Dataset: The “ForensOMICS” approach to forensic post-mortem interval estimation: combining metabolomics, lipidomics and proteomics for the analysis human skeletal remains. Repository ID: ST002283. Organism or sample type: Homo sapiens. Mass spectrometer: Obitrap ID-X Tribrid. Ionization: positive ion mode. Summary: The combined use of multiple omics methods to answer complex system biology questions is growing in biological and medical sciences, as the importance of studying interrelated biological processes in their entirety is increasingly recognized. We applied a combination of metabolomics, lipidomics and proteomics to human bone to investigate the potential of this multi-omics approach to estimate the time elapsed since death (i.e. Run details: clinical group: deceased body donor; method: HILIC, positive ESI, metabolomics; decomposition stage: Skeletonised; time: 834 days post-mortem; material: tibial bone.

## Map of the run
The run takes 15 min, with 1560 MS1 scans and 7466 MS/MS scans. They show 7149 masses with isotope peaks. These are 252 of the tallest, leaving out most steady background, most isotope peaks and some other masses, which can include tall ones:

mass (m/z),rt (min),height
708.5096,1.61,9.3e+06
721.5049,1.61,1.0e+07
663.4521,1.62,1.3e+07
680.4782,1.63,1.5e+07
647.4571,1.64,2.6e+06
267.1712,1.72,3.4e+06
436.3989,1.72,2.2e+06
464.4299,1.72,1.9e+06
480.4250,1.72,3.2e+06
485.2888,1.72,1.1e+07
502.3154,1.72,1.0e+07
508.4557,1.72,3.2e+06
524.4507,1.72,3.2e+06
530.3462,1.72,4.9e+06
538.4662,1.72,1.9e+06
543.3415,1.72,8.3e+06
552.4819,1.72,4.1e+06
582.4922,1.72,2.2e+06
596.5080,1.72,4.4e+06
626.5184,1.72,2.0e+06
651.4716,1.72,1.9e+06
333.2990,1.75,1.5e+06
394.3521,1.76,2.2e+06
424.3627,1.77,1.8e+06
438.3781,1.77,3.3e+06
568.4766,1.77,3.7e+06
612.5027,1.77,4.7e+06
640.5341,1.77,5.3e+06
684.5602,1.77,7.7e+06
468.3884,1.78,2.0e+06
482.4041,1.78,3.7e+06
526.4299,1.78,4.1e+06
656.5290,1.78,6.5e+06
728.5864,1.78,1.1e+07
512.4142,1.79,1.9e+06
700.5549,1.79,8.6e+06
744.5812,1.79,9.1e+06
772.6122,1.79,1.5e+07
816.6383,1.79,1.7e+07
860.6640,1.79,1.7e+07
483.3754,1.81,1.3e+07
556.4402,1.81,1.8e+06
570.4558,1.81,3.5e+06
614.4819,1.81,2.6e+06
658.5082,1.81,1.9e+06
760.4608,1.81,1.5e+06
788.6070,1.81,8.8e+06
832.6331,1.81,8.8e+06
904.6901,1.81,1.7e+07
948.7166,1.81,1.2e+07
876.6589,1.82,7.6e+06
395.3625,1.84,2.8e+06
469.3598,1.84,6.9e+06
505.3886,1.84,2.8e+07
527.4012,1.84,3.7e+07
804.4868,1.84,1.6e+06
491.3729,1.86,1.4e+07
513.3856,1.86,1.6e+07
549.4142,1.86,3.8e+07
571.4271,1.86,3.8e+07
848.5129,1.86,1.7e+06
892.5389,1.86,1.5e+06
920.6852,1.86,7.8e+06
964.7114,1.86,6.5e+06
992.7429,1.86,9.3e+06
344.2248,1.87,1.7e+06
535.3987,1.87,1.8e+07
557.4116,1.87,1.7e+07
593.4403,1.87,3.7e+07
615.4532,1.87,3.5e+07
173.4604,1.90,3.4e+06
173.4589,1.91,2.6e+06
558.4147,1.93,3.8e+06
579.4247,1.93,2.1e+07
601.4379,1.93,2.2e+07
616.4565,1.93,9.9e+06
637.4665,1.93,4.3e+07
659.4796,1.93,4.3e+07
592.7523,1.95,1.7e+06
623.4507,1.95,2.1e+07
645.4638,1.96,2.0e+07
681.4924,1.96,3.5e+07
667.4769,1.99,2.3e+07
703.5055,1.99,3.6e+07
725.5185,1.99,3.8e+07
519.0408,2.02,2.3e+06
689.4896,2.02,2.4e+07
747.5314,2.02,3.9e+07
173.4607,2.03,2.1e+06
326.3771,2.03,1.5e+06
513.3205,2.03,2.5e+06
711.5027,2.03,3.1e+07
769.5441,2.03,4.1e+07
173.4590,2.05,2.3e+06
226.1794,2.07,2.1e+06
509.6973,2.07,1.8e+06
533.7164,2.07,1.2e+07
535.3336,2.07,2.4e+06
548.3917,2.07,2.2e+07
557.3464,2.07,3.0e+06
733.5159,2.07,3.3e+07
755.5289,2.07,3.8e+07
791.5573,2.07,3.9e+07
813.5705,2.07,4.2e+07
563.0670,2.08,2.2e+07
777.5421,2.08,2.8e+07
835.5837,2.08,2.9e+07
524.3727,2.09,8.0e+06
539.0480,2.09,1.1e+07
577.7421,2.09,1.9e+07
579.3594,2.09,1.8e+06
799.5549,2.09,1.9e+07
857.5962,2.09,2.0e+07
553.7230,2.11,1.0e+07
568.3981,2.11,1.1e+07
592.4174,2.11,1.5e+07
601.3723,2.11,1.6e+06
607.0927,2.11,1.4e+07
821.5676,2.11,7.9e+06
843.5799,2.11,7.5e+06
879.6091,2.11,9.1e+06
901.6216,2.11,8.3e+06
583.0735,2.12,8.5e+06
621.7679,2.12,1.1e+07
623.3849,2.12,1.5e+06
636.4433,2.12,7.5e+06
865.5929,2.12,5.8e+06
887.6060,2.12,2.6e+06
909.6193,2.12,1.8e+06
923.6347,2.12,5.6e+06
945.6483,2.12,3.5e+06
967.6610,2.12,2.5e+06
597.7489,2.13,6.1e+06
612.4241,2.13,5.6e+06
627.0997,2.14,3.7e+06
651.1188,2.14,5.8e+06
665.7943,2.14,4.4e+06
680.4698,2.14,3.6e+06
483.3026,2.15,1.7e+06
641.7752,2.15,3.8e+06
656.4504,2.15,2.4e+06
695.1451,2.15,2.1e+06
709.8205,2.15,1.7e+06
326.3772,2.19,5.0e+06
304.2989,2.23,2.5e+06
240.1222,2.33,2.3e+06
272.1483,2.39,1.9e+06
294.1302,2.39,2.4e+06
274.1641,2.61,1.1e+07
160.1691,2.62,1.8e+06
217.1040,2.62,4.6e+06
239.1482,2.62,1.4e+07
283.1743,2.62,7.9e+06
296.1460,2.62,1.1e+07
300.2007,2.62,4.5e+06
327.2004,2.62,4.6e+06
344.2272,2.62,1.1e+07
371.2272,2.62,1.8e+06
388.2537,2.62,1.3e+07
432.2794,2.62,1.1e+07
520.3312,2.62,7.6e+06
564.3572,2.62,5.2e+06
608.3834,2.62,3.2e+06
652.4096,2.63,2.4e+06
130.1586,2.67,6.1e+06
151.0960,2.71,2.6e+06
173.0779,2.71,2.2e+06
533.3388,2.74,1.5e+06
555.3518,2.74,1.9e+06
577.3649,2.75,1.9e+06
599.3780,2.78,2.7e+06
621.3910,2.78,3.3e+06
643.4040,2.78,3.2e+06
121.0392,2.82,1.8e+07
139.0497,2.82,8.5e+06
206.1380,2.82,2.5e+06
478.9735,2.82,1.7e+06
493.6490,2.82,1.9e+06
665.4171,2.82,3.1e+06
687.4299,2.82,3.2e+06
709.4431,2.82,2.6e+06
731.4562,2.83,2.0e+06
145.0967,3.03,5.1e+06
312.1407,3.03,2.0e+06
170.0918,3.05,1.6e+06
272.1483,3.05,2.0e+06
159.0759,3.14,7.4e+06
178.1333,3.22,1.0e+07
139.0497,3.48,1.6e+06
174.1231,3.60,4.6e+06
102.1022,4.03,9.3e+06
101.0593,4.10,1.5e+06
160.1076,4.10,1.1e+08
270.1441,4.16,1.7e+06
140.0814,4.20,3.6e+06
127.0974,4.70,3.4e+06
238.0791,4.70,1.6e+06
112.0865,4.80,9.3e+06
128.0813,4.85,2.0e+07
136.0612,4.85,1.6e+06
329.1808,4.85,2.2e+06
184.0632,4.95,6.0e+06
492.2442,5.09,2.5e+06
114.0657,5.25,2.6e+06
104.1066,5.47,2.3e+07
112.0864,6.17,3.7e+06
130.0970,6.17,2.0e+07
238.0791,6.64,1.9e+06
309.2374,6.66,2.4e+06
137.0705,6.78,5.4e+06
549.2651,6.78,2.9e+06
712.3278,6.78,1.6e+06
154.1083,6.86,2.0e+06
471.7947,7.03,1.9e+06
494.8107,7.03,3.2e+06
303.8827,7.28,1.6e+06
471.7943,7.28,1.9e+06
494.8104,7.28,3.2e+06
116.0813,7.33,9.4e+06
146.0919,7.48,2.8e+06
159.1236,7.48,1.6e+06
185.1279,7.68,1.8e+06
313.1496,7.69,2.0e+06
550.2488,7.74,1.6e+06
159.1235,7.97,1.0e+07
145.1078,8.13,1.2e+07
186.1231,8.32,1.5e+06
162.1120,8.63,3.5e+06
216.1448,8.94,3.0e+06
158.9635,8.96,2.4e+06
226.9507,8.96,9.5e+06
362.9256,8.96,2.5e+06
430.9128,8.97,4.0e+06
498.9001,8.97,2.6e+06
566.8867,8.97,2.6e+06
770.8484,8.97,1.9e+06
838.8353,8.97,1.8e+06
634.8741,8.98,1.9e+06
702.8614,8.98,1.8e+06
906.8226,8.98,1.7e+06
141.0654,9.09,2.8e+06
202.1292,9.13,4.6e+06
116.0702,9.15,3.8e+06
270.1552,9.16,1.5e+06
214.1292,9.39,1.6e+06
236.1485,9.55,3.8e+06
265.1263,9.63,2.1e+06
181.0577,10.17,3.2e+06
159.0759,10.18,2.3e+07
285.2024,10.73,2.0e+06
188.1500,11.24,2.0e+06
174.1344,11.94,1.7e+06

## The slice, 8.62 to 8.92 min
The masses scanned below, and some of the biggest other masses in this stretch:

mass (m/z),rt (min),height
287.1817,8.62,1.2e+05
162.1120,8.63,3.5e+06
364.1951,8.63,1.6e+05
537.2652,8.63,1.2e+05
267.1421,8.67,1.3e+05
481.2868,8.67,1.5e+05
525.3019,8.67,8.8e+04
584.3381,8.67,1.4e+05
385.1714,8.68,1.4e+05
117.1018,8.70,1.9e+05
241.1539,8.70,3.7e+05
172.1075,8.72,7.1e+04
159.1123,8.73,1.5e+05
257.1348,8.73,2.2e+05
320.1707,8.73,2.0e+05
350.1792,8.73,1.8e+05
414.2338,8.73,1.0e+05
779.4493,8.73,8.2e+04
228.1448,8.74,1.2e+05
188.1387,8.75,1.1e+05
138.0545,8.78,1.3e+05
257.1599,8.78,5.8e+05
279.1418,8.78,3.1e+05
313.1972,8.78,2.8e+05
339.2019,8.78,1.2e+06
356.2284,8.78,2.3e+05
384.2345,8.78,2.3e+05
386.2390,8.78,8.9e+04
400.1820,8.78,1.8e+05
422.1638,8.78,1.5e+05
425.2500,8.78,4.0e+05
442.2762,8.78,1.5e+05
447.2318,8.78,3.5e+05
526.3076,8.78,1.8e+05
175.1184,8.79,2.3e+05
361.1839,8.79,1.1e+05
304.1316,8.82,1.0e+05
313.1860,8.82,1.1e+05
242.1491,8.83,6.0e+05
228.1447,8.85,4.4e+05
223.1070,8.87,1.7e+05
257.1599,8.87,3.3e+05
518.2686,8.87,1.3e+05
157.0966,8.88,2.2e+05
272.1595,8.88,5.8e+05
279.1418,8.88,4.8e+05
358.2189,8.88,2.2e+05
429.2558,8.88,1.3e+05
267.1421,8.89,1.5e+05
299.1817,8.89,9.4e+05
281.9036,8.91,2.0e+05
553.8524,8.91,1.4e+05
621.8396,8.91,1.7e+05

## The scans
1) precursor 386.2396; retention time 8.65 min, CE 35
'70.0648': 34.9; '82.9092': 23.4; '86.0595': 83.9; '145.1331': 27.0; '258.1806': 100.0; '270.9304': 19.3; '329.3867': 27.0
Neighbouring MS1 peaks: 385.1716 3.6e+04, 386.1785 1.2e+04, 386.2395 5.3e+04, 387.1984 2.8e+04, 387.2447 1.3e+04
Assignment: Unknown.

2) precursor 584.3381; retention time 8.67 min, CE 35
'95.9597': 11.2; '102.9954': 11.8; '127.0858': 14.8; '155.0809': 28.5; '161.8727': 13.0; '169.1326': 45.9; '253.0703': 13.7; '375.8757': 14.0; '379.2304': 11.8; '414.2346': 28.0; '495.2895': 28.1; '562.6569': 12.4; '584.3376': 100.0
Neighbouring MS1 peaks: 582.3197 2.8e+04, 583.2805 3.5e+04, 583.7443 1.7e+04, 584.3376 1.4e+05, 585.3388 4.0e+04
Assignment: Unknown.

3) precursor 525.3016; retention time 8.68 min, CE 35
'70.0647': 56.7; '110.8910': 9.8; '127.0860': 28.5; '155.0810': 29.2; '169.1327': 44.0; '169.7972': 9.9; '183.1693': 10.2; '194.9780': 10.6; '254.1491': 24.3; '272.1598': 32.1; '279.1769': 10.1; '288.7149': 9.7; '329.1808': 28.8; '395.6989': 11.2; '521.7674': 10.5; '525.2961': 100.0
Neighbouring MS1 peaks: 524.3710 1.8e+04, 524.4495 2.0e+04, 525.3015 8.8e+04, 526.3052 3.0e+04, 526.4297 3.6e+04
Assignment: Unknown.

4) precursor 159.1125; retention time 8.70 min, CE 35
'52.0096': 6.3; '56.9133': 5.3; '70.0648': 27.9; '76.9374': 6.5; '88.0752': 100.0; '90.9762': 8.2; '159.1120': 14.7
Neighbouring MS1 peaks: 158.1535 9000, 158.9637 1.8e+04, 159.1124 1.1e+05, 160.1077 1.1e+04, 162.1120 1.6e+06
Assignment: Likely formula C7H14N2O2 ([M+H]+, ion C7H15N2O2+). Confidence 0.92.
Peak assignments:
- 70.0648 = C4H8N+ (loss of C3H7NO2)
- 88.0752 = C4H10NO+ (loss of C3H5NO)
- 159.1120 = C7H15N2O2+ (precursor)

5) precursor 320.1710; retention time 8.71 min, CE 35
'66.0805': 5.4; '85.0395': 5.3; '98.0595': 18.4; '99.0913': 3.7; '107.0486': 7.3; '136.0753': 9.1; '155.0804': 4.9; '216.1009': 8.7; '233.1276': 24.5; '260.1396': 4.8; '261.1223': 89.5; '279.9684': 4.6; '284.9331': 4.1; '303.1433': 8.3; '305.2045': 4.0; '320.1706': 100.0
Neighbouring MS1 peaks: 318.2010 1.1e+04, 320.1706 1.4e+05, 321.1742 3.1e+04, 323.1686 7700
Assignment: Likely formula C15H21N5O3 ([M+H]+, ion C15H22N5O3+). Confidence 0.98.
Structure candidates for C15H21N5O3 [M+H]+, most likely first:
- N=C(N)NCCCC1NC(=O)C(Cc2ccc(O)cc2)NC1=O: 45%
- not listed: 55%
Peak assignments:
- 85.0395 = C3H5N2O+
- 98.0595 = C5H8NO+
- 99.0913 = C5H11N2+
- 107.0486 = C7H7O+
- 136.0753 = C8H10NO+
- 155.0804 = C7H11N2O2+
- 216.1009 = C13H14NO2+
- 233.1276 = C13H17N2O2+ (loss of C2H5N3O)
- 261.1223 = C14H17N2O3+ (loss of CH5N3)
- 303.1433 = C15H19N4O3+ (loss of NH3)
- 320.1706 = C15H22N5O3+ (precursor)

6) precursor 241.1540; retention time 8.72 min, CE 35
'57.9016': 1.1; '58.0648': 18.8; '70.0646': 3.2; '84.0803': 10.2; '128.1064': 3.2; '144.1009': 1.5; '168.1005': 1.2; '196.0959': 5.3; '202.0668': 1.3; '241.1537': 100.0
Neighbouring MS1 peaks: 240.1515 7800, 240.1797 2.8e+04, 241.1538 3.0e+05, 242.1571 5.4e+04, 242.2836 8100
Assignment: The ion is C12H21N2O3+. Confidence 1.00. Class: Carboxylic acids and derivatives.
Peak assignments:
- 58.0648 = C3H8N+
- 70.0646 = C4H8N+
- 84.0803 = C5H10N+
- 128.1064 = C7H14NO+
- 144.1009 = C7H14NO2+ (loss of C5H7NO)
- 168.1005 = C9H14NO2+ (loss of C3H7NO)
- 196.0959 = C10H14NO3+ (loss of C2H7N)
- 241.1537 = C12H21N2O3+ (precursor)

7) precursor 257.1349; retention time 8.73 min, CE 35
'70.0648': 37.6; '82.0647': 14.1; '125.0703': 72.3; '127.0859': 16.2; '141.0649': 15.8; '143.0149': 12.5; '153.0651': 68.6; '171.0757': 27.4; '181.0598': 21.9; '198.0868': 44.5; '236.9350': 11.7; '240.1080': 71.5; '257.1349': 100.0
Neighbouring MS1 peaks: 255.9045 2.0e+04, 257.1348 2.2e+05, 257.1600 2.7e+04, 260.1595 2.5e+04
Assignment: Tentative composition C9H17N6O3+. Confidence 0.80.
Peak assignments:
- 70.0648 = C4H8N+
- 82.0647 = C5H8N+
- 125.0703 = C6H9N2O+
- 127.0859 = C6H11N2O+
- 141.0649 = C6H9N2O2+
- 153.0651 = C7H9N2O2+
- 171.0757 = C7H11N2O3+ (loss of C2H6N4)
- 198.0868 = C8H12N3O3+ (loss of CH5N3)
- 240.1080 = C9H14N5O3+ (loss of NH3)
- 257.1349 = C9H17N6O3+ (precursor)

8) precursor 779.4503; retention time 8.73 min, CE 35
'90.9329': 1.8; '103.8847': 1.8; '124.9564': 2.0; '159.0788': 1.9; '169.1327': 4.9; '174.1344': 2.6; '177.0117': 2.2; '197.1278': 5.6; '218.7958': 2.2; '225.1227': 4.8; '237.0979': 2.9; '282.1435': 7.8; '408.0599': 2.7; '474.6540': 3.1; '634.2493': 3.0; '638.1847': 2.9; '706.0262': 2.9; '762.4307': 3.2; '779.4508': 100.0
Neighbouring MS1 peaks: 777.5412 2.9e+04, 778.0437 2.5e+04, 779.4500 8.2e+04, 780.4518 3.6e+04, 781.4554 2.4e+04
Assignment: Unassigned.

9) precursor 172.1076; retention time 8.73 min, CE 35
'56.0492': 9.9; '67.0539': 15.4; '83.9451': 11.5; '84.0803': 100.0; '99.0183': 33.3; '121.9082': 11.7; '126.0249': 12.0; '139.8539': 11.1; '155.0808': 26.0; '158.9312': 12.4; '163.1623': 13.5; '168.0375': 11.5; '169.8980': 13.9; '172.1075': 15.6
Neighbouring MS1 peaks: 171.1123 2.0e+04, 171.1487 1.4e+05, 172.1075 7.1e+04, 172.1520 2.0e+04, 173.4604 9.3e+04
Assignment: Likely formula C7H13N3O2 ([M+H]+, ion C7H14N3O2+). Confidence 0.72.
Peak assignments:
- 56.0492 = C3H6N+
- 67.0539 = C5H7+
- 84.0803 = C5H10N+ (loss of C2H4N2O2)
- 99.0183 = C3H3N2O2+ (loss of C4H11N)
- 155.0808 = C7H11N2O2+ (loss of NH3)
- 172.1075 = C7H14N3O2+ (precursor)

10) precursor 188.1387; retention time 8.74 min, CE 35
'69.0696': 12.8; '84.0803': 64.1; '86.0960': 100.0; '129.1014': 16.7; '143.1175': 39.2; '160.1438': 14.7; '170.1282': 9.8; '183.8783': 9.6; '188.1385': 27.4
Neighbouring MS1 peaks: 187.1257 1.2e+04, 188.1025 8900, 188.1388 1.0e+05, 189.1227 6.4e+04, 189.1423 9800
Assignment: Likely formula C8H17N3O2 ([M+H]+, ion C8H18N3O2+). Confidence 0.90. Class: Carboxylic acids and derivatives.
Structure candidates for C8H17N3O2 [M+H]+, most likely first:
- NCCCCCNC(=O)CNC=O (in silico): 8%
- 2-amino-N-(5-formamidopentyl)acetamide, NCC(=O)NCCCCCNC=O: 7%
- not listed: 85%
Peak assignments:
- 69.0696 = C5H9+
- 84.0803 = C5H10N+
- 86.0960 = C5H12N+
- 129.1014 = C6H13N2O+ (loss of C2H5NO)
- 143.1175 = C7H15N2O+ (loss of CH3NO)
- 160.1438 = C7H18N3O+ (loss of CO)
- 170.1282 = C8H16N3O+ (loss of H2O)
- 188.1385 = C8H18N3O2+ (precursor)

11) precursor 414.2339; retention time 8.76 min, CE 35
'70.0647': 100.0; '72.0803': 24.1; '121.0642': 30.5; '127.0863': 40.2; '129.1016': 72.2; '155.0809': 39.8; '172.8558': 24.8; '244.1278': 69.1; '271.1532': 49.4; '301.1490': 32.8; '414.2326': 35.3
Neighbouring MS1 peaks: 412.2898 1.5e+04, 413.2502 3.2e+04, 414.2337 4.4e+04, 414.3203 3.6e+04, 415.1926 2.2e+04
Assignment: Tentative composition C18H32N5O6+. Confidence 0.51.
Peak assignments:
- 70.0647 = C4H8N+
- 72.0803 = C4H10N+
- 121.0642 = C8H9O+
- 127.0863 = C6H11N2O+
- 129.1016 = C6H13N2O+
- 155.0809 = C7H11N2O2+
- 244.1278 = C10H18N3O4+
- 301.1490 = C12H21N4O5+
- 414.2326 = C18H32N5O6+ (precursor)

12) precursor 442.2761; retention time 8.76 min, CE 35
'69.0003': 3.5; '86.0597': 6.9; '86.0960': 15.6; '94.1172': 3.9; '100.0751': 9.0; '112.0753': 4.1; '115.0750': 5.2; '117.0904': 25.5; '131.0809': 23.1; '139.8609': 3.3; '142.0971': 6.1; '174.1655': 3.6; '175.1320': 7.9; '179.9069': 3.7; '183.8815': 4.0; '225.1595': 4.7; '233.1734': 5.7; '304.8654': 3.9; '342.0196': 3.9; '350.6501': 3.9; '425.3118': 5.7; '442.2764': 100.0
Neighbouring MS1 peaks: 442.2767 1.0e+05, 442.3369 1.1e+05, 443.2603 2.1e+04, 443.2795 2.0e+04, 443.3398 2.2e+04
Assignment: The ion is C19H36N7O5+. Another ion of the same compound would help confirm this. Confidence 0.95.
Peak assignments:
- 86.0597 = C4H8NO+
- 86.0960 = C5H12N+
- 100.0751 = C5H10NO+
- 112.0753 = C6H10NO+
- 115.0750 = C6H11O2+
- 117.0904 = C6H13O2+
- 131.0809 = C5H11N2O2+
- 142.0971 = C6H12N3O+
- 175.1320 = C9H19O3+
- 225.1595 = C12H21N2O2+
- 233.1734 = C12H25O4+
- 442.2764 = C19H36N7O5+ (precursor)

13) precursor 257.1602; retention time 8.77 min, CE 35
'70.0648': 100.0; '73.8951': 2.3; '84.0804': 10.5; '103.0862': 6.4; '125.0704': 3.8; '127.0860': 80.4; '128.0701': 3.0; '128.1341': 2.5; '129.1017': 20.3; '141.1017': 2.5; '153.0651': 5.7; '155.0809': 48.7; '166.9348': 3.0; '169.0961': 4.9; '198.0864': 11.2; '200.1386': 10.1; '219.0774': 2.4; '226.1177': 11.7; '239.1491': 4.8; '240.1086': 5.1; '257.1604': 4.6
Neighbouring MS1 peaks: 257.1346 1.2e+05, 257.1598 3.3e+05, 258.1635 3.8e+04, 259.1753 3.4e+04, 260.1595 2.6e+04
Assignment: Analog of H-Gly-Pro-Gly-NH2 (NCC(=O)N1CCCC1C(=O)NCC(N)=O); mass difference +28.0313, +C2H4. So [M+H]+ of C11H20N4O3. The scaffold is a hypothesis.
Peak assignments:
- 70.0648 = C4H8N+
- 103.0862 = C4H11N2O+
- 127.0860 = C6H11N2O+
- 128.0701 = C6H10NO2+
- 155.0809 = C7H11N2O2+
- 200.1386 = C9H18N3O2+ (loss of C2H3NO)
- 239.1491 = C11H19N4O2+ (loss of H2O)
- 257.1604 = C11H21N4O3+ (precursor)

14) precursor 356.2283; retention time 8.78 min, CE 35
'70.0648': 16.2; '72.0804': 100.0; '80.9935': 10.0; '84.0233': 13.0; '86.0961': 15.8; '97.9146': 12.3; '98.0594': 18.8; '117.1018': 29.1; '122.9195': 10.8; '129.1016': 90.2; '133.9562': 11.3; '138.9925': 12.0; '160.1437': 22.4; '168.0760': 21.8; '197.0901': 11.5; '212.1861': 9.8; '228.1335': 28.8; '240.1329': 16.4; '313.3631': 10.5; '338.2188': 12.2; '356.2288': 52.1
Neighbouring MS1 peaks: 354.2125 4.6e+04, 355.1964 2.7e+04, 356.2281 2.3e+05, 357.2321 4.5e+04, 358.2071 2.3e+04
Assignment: The ion is C16H30N5O4+. Another ion of the same compound would help confirm this. Confidence 0.92.
Peak assignments:
- 70.0648 = C4H8N+
- 72.0804 = C4H10N+
- 86.0961 = C5H12N+
- 98.0594 = C5H8NO+
- 117.1018 = C5H13N2O+
- 129.1016 = C6H13N2O+
- 160.1437 = C7H18N3O+
- 168.0760 = C7H10N3O2+
- 197.0901 = C7H11N5O2+•
- 212.1861 = C10H22N5+
- 228.1335 = C10H18N3O3+
- 240.1329 = C11H18N3O3+
- 356.2288 = C16H30N5O4+ (precursor)

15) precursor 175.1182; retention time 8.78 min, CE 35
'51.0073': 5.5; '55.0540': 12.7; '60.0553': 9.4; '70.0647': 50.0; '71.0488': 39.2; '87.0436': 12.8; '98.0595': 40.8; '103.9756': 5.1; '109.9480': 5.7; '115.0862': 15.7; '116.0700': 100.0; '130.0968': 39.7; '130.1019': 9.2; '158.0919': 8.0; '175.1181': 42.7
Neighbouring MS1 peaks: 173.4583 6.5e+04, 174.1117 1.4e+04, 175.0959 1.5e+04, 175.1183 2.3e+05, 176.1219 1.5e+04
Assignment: Tentative: Arginine (C6H14N4O2, [M+H]+), N=C(N)NCCCC(N)C(=O)O, or a close isomer. Class: Carboxylic acids and derivatives.
Peak assignments:
- 70.0647 = C4H8N+
- 71.0488 = C4H7O+
- 98.0595 = C5H8NO+ (loss of CH7N3O)
- 115.0862 = C5H11N2O+ (loss of CH4N2O)
- 116.0700 = C5H10NO2+ (loss of CH5N3)
- 130.0968 = C5H12N3O+ (loss of CH3NO)
- 158.0919 = C6H12N3O2+ (loss of NH3)
- 175.1181 = C6H15N4O2+ (precursor)

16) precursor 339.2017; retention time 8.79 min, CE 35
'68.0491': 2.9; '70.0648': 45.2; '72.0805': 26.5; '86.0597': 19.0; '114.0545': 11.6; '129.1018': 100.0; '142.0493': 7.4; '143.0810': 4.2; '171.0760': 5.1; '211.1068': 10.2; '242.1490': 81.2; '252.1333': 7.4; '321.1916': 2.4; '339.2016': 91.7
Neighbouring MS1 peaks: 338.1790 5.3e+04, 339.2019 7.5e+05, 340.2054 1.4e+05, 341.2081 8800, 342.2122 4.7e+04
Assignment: Comes out with scan 14, and the two masses fit one molecule, C16H26N4O4, as [M+NH4]+ there and [M+H]+ here. The ion is then C16H27N4O4+.
Peak assignments:
- 70.0648 = C4H8N+
- 72.0805 = C4H10N+
- 86.0597 = C4H8NO+
- 114.0545 = C5H8NO2+
- 129.1018 = C6H13N2O+
- 142.0493 = C6H8NO3+
- 143.0810 = C6H11N2O2+
- 171.0760 = C7H11N2O3+
- 211.1068 = C10H15N2O3+
- 242.1490 = C11H20N3O3+ (loss of C5H7NO)
- 252.1333 = C12H18N3O3+ (loss of C4H9NO)
- 339.2016 = C16H27N4O4+ (precursor)

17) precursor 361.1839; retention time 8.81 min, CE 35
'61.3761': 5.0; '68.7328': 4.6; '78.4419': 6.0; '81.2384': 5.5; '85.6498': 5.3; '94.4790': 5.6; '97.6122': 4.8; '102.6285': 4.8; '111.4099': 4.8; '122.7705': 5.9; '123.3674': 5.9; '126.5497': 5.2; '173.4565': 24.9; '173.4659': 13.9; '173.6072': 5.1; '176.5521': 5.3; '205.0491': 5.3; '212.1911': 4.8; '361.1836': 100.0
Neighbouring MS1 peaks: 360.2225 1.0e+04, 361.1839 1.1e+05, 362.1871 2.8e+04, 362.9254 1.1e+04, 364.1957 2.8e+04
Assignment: Comes out with scan 16, and the two masses fit one molecule, C16H26N4O4, as [M+H]+ there and [M+Na]+ here. So this ion is probably C16H26N4NaO4+.

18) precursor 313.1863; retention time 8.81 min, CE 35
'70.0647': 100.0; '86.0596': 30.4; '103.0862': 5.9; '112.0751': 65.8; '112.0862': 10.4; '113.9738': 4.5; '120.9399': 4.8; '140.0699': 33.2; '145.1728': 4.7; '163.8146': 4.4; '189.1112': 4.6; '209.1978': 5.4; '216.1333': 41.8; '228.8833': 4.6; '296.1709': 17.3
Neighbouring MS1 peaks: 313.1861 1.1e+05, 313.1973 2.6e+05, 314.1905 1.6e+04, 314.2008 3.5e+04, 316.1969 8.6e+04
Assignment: Likely formula C14H24N4O4 ([M+H]+, ion C14H25N4O4+). Confidence 0.98. Class: Carboxylic acids and derivatives.
Peak assignments:
- 70.0647 = C4H8N+
- 86.0596 = C4H8NO+
- 103.0862 = C4H11N2O+
- 112.0751 = C6H10NO+
- 112.0862 = C5H10N3+
- 140.0699 = C7H10NO2+
- 189.1112 = C9H17O4+
- 216.1333 = C9H18N3O3+ (loss of C5H7NO)

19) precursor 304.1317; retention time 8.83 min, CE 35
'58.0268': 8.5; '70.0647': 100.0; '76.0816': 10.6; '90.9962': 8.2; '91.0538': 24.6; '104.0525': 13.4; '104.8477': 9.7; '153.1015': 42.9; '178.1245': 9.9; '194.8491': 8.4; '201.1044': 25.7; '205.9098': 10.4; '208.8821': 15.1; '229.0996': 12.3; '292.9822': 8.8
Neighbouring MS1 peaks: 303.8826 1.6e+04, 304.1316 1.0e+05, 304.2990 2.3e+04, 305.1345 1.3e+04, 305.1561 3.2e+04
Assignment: Likely formula C12H21N3O4S ([M+H]+, ion C12H22N3O4S+). Confidence 0.93. Class: Carboxylic acids and derivatives.
Structure candidates for C12H21N3O4S [M+H]+, most likely first:
- Pro-Met-Gly, CSCCC(NC(=O)C1CCCN1)C(=O)NCC(=O)O: 50%
- not listed: 50%
Peak assignments:
- 70.0647 = C4H8N+
- 91.0538 = C7H7+
- 104.0525 = C4H10NS+
- 153.1015 = C8H13N2O+
- 178.1245 = C8H20NOS+
- 201.1044 = C9H17N2OS+
- 229.0996 = C10H17N2O2S+ (loss of C2H5NO2)

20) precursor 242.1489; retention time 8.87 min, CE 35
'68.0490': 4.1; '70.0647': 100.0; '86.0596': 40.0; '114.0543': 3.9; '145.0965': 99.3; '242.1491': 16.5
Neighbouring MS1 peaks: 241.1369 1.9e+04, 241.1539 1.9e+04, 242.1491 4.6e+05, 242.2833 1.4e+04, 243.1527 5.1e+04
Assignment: The ion is C11H20N3O3+. Confidence 0.99. Class: Carboxylic acids and derivatives.
Peak assignments:
- 68.0490 = C4H6N+
- 70.0647 = C4H8N+
- 86.0596 = C4H8NO+
- 145.0965 = C6H13N2O2+ (loss of C5H7NO)
- 242.1491 = C11H20N3O3+ (precursor)

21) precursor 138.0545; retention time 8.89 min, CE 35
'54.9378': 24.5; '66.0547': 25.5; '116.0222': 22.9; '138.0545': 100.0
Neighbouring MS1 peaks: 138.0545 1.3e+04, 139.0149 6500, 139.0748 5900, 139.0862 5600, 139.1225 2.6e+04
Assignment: The ion is C7H8NO2+.

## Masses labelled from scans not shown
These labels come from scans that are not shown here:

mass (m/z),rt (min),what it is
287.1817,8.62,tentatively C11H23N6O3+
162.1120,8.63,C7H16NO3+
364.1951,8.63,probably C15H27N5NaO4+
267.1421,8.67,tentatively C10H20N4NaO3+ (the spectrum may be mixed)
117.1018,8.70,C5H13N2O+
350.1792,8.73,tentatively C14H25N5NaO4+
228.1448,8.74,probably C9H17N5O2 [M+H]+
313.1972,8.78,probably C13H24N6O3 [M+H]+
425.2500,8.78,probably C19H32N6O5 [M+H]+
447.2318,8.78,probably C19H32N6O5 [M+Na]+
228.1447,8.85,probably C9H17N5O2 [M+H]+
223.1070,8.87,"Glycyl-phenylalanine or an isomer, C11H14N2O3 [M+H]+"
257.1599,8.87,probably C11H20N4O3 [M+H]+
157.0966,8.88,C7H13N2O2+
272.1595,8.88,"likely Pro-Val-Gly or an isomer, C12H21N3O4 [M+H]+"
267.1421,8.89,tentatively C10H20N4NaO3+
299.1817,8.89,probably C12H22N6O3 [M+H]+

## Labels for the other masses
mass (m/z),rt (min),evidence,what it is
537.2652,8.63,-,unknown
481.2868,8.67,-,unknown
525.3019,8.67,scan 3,unknown
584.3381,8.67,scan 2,unknown
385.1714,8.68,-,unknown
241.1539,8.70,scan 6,C12H21N2O3+
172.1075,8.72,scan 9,probably C7H13N3O2 [M+H]+
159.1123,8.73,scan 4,probably C7H14N2O2 [M+H]+
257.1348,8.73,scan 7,tentatively C9H17N6O3+
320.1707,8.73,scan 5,probably C15H21N5O3 [M+H]+
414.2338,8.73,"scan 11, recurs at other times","tentatively C18H32N5O6+ (perhaps background, or a peak's tail)"
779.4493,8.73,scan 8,unknown
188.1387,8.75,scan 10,probably C8H17N3O2 [M+H]+
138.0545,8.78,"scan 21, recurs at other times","probably C7H8NO2+ (perhaps background, or a peak's tail)"
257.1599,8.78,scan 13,probably C11H20N4O3 [M+H]+
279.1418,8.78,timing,probably [M+Na]+ of the molecule that gives 257.1599 (C11H20N4O3)
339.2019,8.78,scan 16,probably C16H26N4O4 [M+H]+
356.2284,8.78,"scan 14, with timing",probably [M+NH4]+ of the molecule that gives 339.2019 (C16H26N4O4)
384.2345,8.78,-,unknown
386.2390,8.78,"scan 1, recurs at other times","unknown (perhaps background, or a peak's tail)"
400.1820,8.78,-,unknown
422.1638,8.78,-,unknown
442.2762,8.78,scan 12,probably C19H36N7O5+
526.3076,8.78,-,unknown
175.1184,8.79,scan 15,"tentatively Arginine or an isomer, C6H14N4O2 [M+H]+"
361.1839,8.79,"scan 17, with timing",probably [M+Na]+ of the molecule that gives 339.2019 (C16H26N4O4)
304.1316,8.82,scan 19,probably C12H21N3O4S [M+H]+
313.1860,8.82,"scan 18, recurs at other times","probably C14H24N4O4 [M+H]+ (perhaps background, or a peak's tail)"
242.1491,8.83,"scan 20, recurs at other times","C11H20N3O3+ (perhaps background, or a peak's tail)"
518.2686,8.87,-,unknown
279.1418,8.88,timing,probably [M+Na]+ of the molecule that gives 257.1599 (C11H20N4O3)
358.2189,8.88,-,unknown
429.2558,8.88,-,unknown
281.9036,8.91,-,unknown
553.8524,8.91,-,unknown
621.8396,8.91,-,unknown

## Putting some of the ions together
- At 8.78 min, 3 masses probably come from one molecule, C16H26N4O4: 339.2019 [M+H]+, 361.1839 [M+Na]+ and 356.2284 [M+NH4]+.
- At 8.78 min, 2 masses probably come from one molecule, C11H20N4O3: 257.1599 [M+H]+ and 279.1418 [M+Na]+.
- At 8.87 min, 2 masses probably come from one molecule, C11H20N4O3: 257.1599 [M+H]+ and 279.1418 [M+Na]+.